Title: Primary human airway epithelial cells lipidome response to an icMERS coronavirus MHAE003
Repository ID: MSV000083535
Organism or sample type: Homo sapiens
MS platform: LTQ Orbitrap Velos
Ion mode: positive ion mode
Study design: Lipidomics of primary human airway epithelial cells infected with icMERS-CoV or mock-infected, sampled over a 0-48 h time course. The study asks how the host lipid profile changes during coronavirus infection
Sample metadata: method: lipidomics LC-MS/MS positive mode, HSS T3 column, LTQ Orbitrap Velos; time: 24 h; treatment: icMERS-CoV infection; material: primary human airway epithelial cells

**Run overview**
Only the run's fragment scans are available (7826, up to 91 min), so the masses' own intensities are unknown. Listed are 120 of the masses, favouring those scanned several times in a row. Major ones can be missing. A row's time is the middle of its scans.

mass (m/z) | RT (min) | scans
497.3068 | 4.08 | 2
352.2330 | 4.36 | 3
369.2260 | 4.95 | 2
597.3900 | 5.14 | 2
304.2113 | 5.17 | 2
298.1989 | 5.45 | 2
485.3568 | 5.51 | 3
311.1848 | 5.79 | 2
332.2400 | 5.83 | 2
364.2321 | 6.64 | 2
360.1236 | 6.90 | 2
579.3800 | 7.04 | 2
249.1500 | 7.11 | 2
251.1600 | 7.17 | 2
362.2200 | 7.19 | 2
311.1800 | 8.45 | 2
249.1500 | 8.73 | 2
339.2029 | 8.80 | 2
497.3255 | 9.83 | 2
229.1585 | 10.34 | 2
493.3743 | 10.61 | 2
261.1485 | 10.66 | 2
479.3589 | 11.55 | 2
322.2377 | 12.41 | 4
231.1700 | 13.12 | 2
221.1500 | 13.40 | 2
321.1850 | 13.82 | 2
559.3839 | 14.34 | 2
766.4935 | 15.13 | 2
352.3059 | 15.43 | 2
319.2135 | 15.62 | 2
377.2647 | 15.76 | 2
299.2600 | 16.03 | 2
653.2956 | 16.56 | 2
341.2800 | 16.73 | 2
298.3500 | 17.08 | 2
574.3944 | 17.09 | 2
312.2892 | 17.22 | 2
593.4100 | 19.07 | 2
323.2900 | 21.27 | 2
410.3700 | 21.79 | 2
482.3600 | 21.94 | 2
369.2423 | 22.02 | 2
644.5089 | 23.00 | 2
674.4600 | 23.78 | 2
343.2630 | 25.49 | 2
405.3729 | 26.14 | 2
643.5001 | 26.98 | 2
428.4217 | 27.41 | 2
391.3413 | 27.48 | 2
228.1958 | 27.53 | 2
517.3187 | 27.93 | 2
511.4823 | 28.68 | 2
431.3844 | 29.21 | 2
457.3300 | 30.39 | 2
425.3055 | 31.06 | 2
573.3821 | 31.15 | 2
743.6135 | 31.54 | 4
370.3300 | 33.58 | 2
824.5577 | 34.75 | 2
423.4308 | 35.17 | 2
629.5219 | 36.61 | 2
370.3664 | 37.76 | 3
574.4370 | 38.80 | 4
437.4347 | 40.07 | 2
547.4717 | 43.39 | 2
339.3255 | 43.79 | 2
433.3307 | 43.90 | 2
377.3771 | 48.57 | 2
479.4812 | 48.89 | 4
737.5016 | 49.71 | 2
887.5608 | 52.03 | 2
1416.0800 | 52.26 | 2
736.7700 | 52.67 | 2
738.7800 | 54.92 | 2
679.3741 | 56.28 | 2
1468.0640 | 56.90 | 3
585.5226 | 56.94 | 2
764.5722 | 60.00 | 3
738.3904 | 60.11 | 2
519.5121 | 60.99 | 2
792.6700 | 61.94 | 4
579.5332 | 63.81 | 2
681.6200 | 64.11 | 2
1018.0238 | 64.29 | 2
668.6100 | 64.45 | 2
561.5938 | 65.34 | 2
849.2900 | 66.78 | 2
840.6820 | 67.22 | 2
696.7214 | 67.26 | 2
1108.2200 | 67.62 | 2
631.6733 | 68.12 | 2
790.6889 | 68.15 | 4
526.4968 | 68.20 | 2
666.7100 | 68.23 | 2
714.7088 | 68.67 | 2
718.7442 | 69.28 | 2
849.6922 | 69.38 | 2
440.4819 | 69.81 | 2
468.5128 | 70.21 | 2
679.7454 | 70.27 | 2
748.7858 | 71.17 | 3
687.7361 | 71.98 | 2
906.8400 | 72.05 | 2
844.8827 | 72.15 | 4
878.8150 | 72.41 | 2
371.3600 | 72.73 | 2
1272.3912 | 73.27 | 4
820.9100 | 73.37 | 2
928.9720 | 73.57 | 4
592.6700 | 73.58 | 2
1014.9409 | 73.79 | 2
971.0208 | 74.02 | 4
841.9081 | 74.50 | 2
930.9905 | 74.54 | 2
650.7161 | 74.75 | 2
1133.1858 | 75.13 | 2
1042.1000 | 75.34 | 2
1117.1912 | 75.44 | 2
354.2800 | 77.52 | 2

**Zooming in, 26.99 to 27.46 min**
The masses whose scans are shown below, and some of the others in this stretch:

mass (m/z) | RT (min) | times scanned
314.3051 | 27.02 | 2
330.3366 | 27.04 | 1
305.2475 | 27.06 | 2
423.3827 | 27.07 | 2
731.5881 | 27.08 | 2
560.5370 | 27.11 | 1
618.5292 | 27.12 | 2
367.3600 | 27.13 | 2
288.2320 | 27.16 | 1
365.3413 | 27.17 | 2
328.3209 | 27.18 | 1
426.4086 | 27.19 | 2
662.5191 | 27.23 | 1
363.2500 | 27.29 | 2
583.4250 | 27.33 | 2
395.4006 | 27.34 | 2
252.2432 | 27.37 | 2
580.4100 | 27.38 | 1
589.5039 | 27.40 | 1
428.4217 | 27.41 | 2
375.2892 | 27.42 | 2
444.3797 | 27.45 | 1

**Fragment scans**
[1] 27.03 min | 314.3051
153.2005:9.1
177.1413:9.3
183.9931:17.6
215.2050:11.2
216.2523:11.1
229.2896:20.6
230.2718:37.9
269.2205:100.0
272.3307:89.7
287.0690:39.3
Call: Ion formula probably C19H40NO2+. Much of the strong signal is not assigned to this ion.

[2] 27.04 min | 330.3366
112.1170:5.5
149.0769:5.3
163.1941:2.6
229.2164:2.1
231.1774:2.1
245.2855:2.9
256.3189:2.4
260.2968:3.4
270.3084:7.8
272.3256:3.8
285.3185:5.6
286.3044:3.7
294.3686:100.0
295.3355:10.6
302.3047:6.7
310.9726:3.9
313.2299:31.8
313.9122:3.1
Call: Ion formula probably C20H44NO2+. Much of the strong signal is not assigned to this ion.

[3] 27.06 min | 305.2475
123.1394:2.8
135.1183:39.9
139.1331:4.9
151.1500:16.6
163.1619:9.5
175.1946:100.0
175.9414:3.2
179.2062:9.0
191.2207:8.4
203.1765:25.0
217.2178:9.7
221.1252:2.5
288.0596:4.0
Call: Ion formula C20H33O2+; adduct and structure open. This scan alone may not settle the call. Much of the strong signal is not assigned to this ion.

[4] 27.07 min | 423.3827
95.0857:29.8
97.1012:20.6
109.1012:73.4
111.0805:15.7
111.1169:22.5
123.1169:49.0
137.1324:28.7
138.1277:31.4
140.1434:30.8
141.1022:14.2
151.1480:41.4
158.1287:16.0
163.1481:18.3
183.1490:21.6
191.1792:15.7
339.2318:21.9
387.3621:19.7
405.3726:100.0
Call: Fragments: 405.3726 C27H49O2+, 151.1480 C11H19+, 123.1169 C9H15+, 109.1012 C8H13+. Ion C27H51O3+, likely [M+H]+ of C27H50O3; structure open.

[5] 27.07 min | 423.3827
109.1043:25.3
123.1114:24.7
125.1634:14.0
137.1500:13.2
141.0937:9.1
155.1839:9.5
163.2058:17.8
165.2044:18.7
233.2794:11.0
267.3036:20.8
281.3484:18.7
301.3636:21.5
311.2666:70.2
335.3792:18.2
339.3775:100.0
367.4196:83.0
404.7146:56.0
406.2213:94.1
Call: Ion formula C27H51O3+; adduct and structure open. This scan alone may not settle the call. Much of the strong signal is not assigned to this ion.

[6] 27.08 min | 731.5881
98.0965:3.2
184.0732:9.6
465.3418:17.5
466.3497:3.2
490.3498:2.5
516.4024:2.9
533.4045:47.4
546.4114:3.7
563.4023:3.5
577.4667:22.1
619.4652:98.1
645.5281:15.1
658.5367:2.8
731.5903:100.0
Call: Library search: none. Candidate ion formulas, none certain: C39H79N4O8+, score 0.10.

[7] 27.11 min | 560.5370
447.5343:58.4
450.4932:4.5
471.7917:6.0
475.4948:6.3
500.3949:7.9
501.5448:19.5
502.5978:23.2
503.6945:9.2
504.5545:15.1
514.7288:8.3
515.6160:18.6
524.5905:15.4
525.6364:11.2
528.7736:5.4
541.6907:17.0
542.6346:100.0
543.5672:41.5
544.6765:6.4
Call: Reads as inorganic or metal-containing ion.

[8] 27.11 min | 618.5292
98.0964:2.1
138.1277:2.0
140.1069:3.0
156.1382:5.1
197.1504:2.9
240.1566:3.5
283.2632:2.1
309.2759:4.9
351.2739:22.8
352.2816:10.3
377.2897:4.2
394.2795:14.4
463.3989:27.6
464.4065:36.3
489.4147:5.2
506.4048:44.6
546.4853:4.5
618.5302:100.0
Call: Reads as inorganic or metal-containing ion. This scan alone may not settle the call.

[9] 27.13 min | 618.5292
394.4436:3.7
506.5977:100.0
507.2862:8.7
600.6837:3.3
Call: Reads as inorganic or metal-containing ion.

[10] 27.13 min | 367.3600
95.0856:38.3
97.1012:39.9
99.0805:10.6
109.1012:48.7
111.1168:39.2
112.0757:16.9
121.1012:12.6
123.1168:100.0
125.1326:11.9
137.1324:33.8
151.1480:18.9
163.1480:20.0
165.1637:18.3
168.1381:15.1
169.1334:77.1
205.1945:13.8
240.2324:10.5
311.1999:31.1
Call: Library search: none. No confident formula. Fragments with one fitting formula: 123.1168 C9H15+, 111.1168 C8H15+, 109.1012 C8H13+, 97.1012 C7H13+, 95.0856 C7H11+.

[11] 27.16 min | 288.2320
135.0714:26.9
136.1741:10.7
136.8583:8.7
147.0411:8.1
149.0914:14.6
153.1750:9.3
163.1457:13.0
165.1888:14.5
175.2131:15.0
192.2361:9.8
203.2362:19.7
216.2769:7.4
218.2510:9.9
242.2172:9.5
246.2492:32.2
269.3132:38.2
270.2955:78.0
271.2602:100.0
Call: Ion formula probably C19H30NO+. This scan alone may not settle the call.

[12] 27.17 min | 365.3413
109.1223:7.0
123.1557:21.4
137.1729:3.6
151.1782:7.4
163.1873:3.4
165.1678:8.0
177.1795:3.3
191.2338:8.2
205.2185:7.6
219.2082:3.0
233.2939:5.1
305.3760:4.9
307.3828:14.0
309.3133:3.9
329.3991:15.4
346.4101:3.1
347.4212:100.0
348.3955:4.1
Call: Ion formula C24H45O2+; adduct and structure open. This scan alone may not settle the call. Much of the strong signal is not assigned to this ion.

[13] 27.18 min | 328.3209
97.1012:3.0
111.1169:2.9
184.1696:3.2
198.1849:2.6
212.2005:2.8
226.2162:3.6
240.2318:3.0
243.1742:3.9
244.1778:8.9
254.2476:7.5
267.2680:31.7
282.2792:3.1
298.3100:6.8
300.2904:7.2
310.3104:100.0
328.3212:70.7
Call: Peaks explained: 310.3104 C20H40NO+, 300.2904 C18H38NO2+, 267.2680 C18H35O+, 254.2476 C16H32NO+. [M+H]+ of C20H41NO2; a weak lead is NAE 18:0, CCCCCCCCCCCCCCCCCC(=O)NCCO or something close to it.
Structure candidates for C20H41NO2 [M+H]+, most likely first: NAE 18:0, CCCCCCCCCCCCCCCCCC(=O)NCCO 0.35 | N-(hydroxymethyl)-N-methyloctadecanamide, CCCCCCCCCCCCCCCCCC(=O)N(C)CO 0.07 | none of these 0.58

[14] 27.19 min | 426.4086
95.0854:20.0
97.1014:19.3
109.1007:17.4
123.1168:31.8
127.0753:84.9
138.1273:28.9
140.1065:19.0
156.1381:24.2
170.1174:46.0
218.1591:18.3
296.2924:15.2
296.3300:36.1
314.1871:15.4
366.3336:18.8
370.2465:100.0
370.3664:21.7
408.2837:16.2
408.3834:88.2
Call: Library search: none. No confident formula. Fragments with one fitting formula: 138.1273 C9H16N+, 123.1168 C9H15+, 109.1007 C8H13+, 97.1014 C7H13+, 95.0854 C7H11+.

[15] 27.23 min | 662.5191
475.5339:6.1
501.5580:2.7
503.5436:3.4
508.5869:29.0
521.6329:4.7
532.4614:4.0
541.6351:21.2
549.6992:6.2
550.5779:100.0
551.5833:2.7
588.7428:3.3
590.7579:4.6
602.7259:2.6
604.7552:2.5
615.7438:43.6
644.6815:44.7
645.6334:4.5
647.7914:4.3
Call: Reads as inorganic or metal-containing ion.

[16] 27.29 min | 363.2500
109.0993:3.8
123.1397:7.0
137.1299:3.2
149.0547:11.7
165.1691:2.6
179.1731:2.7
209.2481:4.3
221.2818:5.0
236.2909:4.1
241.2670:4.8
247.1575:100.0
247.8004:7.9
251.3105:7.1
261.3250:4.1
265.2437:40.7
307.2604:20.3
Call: Ion formula C22H35O4+; adduct and structure open. This scan alone may not settle the call. Much of the strong signal is not assigned to this ion.

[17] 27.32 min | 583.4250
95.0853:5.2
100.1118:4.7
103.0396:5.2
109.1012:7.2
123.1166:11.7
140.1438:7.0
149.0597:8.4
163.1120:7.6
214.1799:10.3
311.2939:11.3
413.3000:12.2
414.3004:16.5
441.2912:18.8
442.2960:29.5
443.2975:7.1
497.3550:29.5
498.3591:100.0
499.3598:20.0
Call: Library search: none. No confident formula. Fragments with one fitting formula: 163.1120 C11H15O+, 140.1438 C9H18N+, 123.1166 C9H15+, 109.1012 C8H13+, 95.0853 C7H11+.

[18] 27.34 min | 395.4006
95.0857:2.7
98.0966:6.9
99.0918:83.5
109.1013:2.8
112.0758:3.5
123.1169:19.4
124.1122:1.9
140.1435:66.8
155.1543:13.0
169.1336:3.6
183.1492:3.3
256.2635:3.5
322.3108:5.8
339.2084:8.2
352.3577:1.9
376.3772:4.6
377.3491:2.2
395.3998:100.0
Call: Fragments: 155.1543 C9H19N2+, 140.1435 C9H18N+, 123.1169 C9H15+, 99.0918 C5H11N2+. Ion formula probably C25H51N2O+.

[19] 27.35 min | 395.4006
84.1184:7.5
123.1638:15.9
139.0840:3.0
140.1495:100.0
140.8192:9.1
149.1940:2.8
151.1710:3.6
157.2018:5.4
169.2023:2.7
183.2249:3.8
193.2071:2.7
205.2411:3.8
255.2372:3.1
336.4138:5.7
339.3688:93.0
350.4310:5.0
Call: Ion formula probably C25H51N2O+. This scan alone may not settle the call. Much of the strong signal is not assigned to this ion.

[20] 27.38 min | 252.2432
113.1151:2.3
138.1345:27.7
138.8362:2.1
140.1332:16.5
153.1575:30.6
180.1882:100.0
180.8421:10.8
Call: Ion C15H30N3+, likely [M+H]+ of C15H29N3; structure open. This scan alone may not settle the call.

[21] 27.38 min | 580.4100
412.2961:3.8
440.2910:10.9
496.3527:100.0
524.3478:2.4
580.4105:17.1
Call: Assigned ions: 496.3527 C30H46N3O3+, 440.2910 C26H38N3O3+. Ion formula probably C35H54N3O4+.

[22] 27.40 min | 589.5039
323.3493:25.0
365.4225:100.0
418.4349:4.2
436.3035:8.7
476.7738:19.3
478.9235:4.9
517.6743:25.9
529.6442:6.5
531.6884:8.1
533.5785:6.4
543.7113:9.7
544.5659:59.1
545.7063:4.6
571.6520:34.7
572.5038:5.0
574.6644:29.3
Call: Reads as inorganic or metal-containing ion.

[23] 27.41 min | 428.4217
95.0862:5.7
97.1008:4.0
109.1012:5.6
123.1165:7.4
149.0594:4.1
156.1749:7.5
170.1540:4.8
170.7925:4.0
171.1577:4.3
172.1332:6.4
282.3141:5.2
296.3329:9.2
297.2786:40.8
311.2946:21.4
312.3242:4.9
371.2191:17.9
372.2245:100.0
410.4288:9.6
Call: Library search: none. No confident formula. Fragments with one fitting formula: 156.1749 C10H22N+, 123.1165 C9H15+, 109.1012 C8H13+, 95.0862 C7H11+.

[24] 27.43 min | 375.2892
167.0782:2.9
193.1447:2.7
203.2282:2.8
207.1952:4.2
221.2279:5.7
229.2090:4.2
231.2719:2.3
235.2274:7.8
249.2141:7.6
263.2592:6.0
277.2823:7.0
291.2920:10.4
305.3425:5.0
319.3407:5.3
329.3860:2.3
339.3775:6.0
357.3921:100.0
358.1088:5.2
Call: Ion formula C24H39O3+; adduct and structure open. This scan alone may not settle the call. Much of the strong signal is not assigned to this ion.

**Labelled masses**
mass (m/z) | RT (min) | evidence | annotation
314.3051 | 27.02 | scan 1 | tentatively C19H40NO2+ (the spectrum may be mixed)
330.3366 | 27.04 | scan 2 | tentatively C20H44NO2+ (the spectrum may be mixed)
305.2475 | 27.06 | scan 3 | probably C20H33O2+ (the spectrum may be mixed)
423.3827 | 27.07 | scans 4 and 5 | probably C27H50O3 [M+H]+
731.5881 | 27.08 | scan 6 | unassigned
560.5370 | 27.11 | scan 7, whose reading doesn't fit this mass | unassigned
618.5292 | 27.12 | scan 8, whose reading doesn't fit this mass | unassigned
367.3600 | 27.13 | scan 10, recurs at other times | unassigned (perhaps background, or a peak's tail)
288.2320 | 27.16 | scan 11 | tentatively C19H30NO+
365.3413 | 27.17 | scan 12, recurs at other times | probably C24H45O2+ (the spectrum may be mixed) (perhaps background, or a peak's tail)
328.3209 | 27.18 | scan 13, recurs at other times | tentatively NAE 18:0 or an isomer, C20H41NO2 [M+H]+ (perhaps background, or a peak's tail)
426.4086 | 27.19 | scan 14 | unassigned
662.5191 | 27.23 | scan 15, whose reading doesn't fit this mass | unassigned
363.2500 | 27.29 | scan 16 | probably C22H35O4+ (the spectrum may be mixed)
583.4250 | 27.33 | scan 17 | unassigned
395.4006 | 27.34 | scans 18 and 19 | tentatively C25H51N2O+
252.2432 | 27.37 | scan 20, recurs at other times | probably C15H29N3 [M+H]+ (perhaps background, or a peak's tail)
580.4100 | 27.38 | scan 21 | tentatively C35H54N3O4+
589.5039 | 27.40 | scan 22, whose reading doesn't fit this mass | unassigned
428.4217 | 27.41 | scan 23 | unassigned
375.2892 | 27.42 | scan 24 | probably C24H39O3+ (the spectrum may be mixed)
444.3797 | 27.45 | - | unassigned